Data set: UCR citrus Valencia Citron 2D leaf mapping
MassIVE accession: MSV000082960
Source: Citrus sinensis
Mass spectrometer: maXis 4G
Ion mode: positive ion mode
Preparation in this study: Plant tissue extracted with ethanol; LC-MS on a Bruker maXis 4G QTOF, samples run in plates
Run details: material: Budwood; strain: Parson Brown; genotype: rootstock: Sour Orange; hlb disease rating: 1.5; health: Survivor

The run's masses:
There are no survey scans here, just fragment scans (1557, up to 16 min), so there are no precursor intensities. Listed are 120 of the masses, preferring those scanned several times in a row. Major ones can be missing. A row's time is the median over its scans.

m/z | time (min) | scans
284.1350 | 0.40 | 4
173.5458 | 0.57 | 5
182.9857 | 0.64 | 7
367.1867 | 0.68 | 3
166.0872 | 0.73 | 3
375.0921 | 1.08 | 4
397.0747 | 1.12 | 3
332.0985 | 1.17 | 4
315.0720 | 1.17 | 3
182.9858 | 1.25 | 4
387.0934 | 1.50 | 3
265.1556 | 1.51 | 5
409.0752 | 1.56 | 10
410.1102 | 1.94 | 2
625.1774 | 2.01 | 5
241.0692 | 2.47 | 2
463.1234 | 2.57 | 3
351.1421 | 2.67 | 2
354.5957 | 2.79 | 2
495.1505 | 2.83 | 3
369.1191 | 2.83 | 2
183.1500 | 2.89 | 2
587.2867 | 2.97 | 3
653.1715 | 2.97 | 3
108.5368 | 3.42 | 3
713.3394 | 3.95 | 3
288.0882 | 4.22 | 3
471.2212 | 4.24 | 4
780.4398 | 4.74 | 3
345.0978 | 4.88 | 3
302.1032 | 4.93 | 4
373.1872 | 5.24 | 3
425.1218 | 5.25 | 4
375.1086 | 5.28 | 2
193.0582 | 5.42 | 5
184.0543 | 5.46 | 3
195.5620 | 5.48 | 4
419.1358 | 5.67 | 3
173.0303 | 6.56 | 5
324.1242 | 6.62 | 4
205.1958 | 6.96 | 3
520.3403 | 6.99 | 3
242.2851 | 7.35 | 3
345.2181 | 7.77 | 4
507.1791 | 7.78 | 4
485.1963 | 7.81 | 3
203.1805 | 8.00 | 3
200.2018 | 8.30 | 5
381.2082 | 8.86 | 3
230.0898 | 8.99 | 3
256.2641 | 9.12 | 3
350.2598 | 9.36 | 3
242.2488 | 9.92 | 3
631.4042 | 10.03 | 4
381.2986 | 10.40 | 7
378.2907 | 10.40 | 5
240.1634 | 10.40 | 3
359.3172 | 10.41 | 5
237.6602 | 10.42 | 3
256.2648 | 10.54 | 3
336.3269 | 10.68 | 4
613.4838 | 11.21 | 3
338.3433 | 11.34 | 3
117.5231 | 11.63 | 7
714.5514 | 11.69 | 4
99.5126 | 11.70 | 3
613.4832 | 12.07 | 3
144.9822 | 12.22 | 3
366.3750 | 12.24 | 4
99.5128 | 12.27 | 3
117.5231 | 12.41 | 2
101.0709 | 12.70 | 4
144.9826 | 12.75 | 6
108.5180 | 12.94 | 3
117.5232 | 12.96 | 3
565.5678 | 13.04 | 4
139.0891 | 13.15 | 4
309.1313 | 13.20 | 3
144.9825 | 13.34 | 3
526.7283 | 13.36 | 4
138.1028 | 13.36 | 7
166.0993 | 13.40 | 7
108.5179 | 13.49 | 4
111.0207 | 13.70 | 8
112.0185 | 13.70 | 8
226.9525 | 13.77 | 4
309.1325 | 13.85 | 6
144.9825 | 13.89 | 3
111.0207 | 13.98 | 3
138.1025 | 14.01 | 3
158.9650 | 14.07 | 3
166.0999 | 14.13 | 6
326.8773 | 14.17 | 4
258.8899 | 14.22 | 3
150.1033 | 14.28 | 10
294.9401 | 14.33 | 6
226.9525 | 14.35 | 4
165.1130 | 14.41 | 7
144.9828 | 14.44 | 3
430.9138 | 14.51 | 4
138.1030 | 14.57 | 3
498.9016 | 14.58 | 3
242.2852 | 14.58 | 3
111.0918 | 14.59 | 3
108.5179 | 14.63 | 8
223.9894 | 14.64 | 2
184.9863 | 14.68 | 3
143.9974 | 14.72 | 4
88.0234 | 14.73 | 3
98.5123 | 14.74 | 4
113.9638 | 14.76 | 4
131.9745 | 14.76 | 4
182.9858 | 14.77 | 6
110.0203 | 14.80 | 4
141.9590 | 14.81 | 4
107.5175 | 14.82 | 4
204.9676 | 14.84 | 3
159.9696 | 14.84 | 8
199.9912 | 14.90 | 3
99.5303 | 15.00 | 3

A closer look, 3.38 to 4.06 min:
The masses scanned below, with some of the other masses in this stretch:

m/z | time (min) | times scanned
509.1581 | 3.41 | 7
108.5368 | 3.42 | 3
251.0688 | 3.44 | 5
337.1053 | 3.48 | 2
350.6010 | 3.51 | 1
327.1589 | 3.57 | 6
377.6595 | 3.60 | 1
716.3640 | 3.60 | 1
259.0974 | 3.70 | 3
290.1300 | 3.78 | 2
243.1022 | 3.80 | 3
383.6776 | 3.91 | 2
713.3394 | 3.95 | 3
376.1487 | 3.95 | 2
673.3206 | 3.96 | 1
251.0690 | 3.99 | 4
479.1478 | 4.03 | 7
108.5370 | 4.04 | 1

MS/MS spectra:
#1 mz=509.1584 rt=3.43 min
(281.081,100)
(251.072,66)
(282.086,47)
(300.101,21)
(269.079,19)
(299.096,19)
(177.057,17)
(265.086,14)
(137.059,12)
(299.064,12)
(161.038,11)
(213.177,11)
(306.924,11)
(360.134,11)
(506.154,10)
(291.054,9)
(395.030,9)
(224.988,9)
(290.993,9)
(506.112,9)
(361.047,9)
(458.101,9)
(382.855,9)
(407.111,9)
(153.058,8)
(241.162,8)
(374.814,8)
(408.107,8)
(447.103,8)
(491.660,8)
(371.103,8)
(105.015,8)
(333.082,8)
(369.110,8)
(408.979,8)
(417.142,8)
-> Formula candidates: C23H29N2O9S+ 0.08.

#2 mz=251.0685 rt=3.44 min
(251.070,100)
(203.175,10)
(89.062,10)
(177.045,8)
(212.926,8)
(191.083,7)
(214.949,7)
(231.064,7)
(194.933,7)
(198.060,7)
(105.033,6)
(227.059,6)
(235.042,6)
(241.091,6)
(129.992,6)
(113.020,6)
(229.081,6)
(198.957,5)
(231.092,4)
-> Composition C14H12NaO3+; not identified further. Another ion of the same compound would help confirm this.

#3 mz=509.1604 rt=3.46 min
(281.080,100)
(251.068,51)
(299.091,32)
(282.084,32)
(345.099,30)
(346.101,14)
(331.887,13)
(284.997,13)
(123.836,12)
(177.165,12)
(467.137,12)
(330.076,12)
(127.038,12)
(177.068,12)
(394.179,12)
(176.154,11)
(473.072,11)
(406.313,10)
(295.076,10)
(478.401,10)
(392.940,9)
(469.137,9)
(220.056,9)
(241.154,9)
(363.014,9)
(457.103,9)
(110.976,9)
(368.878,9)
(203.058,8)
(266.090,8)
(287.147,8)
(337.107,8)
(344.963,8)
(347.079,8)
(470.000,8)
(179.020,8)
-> Formula candidates: C19H29N2O14+ 0.08.

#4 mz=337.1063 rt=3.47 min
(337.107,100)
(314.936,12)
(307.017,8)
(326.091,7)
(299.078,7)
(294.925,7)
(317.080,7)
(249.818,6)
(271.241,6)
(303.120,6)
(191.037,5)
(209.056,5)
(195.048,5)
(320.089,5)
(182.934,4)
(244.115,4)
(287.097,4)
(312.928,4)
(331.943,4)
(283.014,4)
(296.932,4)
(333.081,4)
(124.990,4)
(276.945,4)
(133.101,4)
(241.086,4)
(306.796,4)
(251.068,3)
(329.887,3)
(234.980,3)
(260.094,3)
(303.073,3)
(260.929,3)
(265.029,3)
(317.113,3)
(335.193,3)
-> Best ion formula, uncertain: C20H17O5+. This scan alone may not settle the call.

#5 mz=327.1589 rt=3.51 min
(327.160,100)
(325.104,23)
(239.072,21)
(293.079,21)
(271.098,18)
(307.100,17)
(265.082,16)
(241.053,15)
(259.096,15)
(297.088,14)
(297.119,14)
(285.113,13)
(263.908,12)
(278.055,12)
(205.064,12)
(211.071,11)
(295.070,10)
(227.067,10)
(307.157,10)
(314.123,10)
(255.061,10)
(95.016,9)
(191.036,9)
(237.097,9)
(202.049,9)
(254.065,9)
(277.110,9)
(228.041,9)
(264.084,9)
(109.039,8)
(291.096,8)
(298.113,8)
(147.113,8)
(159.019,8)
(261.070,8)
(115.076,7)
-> Best ion formula, uncertain: C20H23O4+. Much of the strong signal is not assigned to this ion.

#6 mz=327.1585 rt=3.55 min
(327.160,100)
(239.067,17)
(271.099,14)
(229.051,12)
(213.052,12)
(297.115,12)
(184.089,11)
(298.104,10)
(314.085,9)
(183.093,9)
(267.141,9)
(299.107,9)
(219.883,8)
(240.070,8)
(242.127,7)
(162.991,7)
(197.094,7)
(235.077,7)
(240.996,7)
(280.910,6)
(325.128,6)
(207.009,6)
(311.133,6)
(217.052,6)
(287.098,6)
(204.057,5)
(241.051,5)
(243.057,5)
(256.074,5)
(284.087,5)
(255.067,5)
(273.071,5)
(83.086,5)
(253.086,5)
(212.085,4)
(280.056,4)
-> Best ion formula, uncertain: C20H23O4+.

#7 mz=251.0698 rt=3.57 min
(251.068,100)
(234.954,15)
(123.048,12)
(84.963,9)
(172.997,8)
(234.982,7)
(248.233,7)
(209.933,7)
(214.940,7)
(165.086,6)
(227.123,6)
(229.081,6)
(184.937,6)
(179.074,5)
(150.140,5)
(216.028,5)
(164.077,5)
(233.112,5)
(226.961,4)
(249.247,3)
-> Best ion formula, uncertain: C14H12NaO3+. Another ion of the same compound would help confirm this.

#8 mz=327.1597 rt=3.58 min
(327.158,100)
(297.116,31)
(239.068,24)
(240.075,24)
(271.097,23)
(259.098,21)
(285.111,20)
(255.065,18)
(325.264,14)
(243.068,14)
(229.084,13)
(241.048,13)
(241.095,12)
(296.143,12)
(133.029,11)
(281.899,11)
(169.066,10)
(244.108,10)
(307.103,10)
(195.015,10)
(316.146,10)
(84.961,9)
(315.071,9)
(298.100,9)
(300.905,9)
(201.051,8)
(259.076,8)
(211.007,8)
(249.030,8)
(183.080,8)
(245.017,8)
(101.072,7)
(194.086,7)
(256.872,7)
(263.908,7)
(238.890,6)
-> C20H23O4+; most likely C20H22O4 as [M+H]+. No structure assigned.

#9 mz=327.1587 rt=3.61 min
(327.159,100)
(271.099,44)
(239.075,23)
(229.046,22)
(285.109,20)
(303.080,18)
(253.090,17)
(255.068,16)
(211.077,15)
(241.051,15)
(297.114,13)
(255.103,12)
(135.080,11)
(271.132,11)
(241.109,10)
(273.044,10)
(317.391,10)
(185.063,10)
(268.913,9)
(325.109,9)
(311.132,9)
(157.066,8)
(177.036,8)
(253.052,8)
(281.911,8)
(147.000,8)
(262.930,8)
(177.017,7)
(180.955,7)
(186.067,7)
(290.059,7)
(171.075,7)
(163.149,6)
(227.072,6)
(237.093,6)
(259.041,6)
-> C20H23O4+; most likely C20H22O4 as [M+H]+. No structure assigned.

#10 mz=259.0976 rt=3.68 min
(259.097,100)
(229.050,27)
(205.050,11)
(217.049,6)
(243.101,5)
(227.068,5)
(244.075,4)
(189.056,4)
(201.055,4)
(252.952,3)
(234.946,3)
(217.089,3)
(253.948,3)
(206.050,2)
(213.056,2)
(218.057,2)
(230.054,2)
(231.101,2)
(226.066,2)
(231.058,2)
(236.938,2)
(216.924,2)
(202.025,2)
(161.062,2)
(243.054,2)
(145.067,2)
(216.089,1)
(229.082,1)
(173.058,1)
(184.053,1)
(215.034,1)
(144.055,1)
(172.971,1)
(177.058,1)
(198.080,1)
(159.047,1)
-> C15H15O4+; most likely C15H14O4 as [M+H]+. No structure assigned. This scan alone may not settle the call. (p = 0.83).
Structure candidates for C15H14O4 [M+H]+, most likely first: 5-Methoxyseselin, COc1cc2c(c3oc(=O)ccc13)C=CC(C)(C)O2, p=9%; Alloxanthoxyletin, COc1cc2oc(=O)ccc2c2c1C=CC(C)(C)O2, p=8%; 4-methoxy-8,8-dimethylpyrano[2,3-f]chromen-2-one, COc1cc(=O)oc2c3c(ccc12)OC(C)(C)C=C3, p=8%; Xanthoxyletin, COc1c2c(cc3oc(=O)ccc13)OC(C)(C)C=C2, p=6%; Luvangetin, COc1c2c(cc3ccc(=O)oc13)C=CC(C)(C)O2, p=3%; something else, p=66%
Peak formulas, by exact mass: 259.097 C15H15O4+ precursor; 231.101 C14H15O3+; 229.050 C13H9O4+; 217.049 C12H9O4+; 215.034 C12H7O4+; 213.056 C13H9O3+; 205.050 C11H9O4+; 201.055 C12H9O3+; 173.058 C11H9O2+

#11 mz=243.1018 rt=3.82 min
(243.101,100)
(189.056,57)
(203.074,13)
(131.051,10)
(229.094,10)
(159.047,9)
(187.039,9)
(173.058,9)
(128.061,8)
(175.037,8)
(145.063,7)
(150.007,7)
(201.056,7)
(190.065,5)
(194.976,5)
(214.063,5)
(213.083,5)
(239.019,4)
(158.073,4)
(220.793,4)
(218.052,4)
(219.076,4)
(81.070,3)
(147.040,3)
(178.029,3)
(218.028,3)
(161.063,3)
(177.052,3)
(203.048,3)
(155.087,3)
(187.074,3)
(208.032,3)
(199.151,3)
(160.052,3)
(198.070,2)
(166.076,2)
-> C15H15O3+; most likely C15H14O3 as [M+H]+. No structure assigned. (p = 0.74). Class: Coumarins and derivatives.
Structure candidates, most likely first: Micromarin F, COc1ccc2ccc(=O)oc2c1CC=C(C)CO as [M+H-H2O]+, p=14%; Auraptenol, C=C(C)C(O)Cc1c(OC)ccc2ccc(=O)oc12 as [M+H-H2O]+, p=11%; Meranzin, COc1ccc2ccc(=O)oc2c1CC(O)C(C)(C)O as [M+H-2H2O]+, p=4%; something else, p=71%
Peak formulas, by exact mass: 243.101 C15H15O3+ precursor; 201.056 C12H9O3+; 189.056 C11H9O3+; 187.074 C12H11O2+; 187.039 C11H7O3+; 173.058 C11H9O2+; 81.070 C6H9+

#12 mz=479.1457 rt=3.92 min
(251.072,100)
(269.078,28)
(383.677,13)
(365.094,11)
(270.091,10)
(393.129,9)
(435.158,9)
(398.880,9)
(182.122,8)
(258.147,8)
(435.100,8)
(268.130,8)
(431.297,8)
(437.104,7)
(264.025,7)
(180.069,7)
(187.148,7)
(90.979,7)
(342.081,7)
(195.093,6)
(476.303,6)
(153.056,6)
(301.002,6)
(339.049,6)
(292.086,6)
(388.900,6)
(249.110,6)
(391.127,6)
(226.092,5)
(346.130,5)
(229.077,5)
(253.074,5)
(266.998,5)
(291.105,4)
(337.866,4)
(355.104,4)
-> C28H24NaO6+; most likely C14H12O3 as [2M+Na]+. No structure assigned. Another ion of the same compound would help confirm this. (p = 0.70).
Peak formulas, by exact mass: 435.158 C27H24NaO4+; 391.127 C25H20NaO3+; 251.072 C16H11O3+; 90.979 C3NaO2+

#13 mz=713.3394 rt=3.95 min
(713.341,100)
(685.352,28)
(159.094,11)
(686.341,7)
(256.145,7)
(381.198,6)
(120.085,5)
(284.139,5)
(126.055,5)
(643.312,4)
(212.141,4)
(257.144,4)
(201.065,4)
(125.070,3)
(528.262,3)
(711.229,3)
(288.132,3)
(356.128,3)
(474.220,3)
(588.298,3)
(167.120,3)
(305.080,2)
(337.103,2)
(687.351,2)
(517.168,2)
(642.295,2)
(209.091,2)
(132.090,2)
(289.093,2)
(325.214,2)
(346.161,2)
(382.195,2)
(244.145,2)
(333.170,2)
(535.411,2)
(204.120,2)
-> C37H45N8O7+; most likely C37H44N8O7 as [M+H]+. No structure assigned. (p = 0.91). Class: Carboxylic acids and derivatives. This scan alone may not settle the call.
Structure candidates for C37H44N8O7 [M+H]+, most likely first: CC1NC(=O)CNC(=O)CNC(=O)C(Cc2ccccc2)NC(=O)C(Cc2c[nH]c3ccccc23)NC(=O)C2CCCN2C(=O)C2CCCN2C1=O (in silico), p=19%; something else, p=81%
Peak formulas, by exact mass: 713.341 C37H45N8O7+ precursor; 642.295 C35H40N5O7+; 517.168 C27H25N4O7+; 284.139 C16H18N3O2+; 256.145 C15H18N3O+; 244.145 C14H18N3O+; 201.065 C11H9N2O2+; 126.055 C6H8NO2+; 125.070 C6H9N2O+

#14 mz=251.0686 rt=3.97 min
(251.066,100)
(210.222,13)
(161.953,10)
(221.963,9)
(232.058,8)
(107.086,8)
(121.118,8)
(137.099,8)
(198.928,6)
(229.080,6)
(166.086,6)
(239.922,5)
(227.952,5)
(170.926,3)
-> Composition C14H12NaO3+; not identified further. Another ion of the same compound would help confirm this.

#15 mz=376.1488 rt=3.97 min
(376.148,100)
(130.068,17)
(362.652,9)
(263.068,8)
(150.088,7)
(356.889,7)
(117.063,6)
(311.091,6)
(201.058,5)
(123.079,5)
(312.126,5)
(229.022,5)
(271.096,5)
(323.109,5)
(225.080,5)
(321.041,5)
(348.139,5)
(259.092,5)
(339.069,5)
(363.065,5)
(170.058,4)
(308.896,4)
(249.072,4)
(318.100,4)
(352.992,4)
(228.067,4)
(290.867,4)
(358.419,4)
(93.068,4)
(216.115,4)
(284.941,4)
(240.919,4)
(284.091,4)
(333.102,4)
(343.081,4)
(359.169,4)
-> Best ion formula, uncertain: C22H22N3OS+. This scan alone may not settle the call.

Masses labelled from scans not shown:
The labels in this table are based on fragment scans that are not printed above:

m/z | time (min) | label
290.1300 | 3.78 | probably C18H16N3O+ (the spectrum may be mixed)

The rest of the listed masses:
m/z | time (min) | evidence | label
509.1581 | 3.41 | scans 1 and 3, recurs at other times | unlabelled (perhaps background, or a peak's tail)
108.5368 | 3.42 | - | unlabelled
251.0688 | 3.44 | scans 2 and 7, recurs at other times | probably C14H12NaO3+ (perhaps background, or a peak's tail)
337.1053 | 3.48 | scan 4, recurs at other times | tentatively C20H17O5+ (perhaps background, or a peak's tail)
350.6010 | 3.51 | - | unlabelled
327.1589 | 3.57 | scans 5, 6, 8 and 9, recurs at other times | probably C20H22O4 [M+H]+ (perhaps background, or a peak's tail)
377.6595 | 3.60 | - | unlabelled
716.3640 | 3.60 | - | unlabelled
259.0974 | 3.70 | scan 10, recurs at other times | probably C15H14O4 [M+H]+ (perhaps background, or a peak's tail)
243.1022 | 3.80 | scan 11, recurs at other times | probably C15H14O3 [M+H]+ (perhaps background, or a peak's tail)
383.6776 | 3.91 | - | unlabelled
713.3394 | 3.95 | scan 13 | probably C37H44N8O7 [M+H]+
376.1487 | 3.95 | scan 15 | tentatively C22H22N3OS+
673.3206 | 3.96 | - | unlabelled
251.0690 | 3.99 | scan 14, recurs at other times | probably C14H12NaO3+ (perhaps background, or a peak's tail)
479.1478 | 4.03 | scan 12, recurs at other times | probably C14H12O3 [2M+Na]+ (perhaps background, or a peak's tail)
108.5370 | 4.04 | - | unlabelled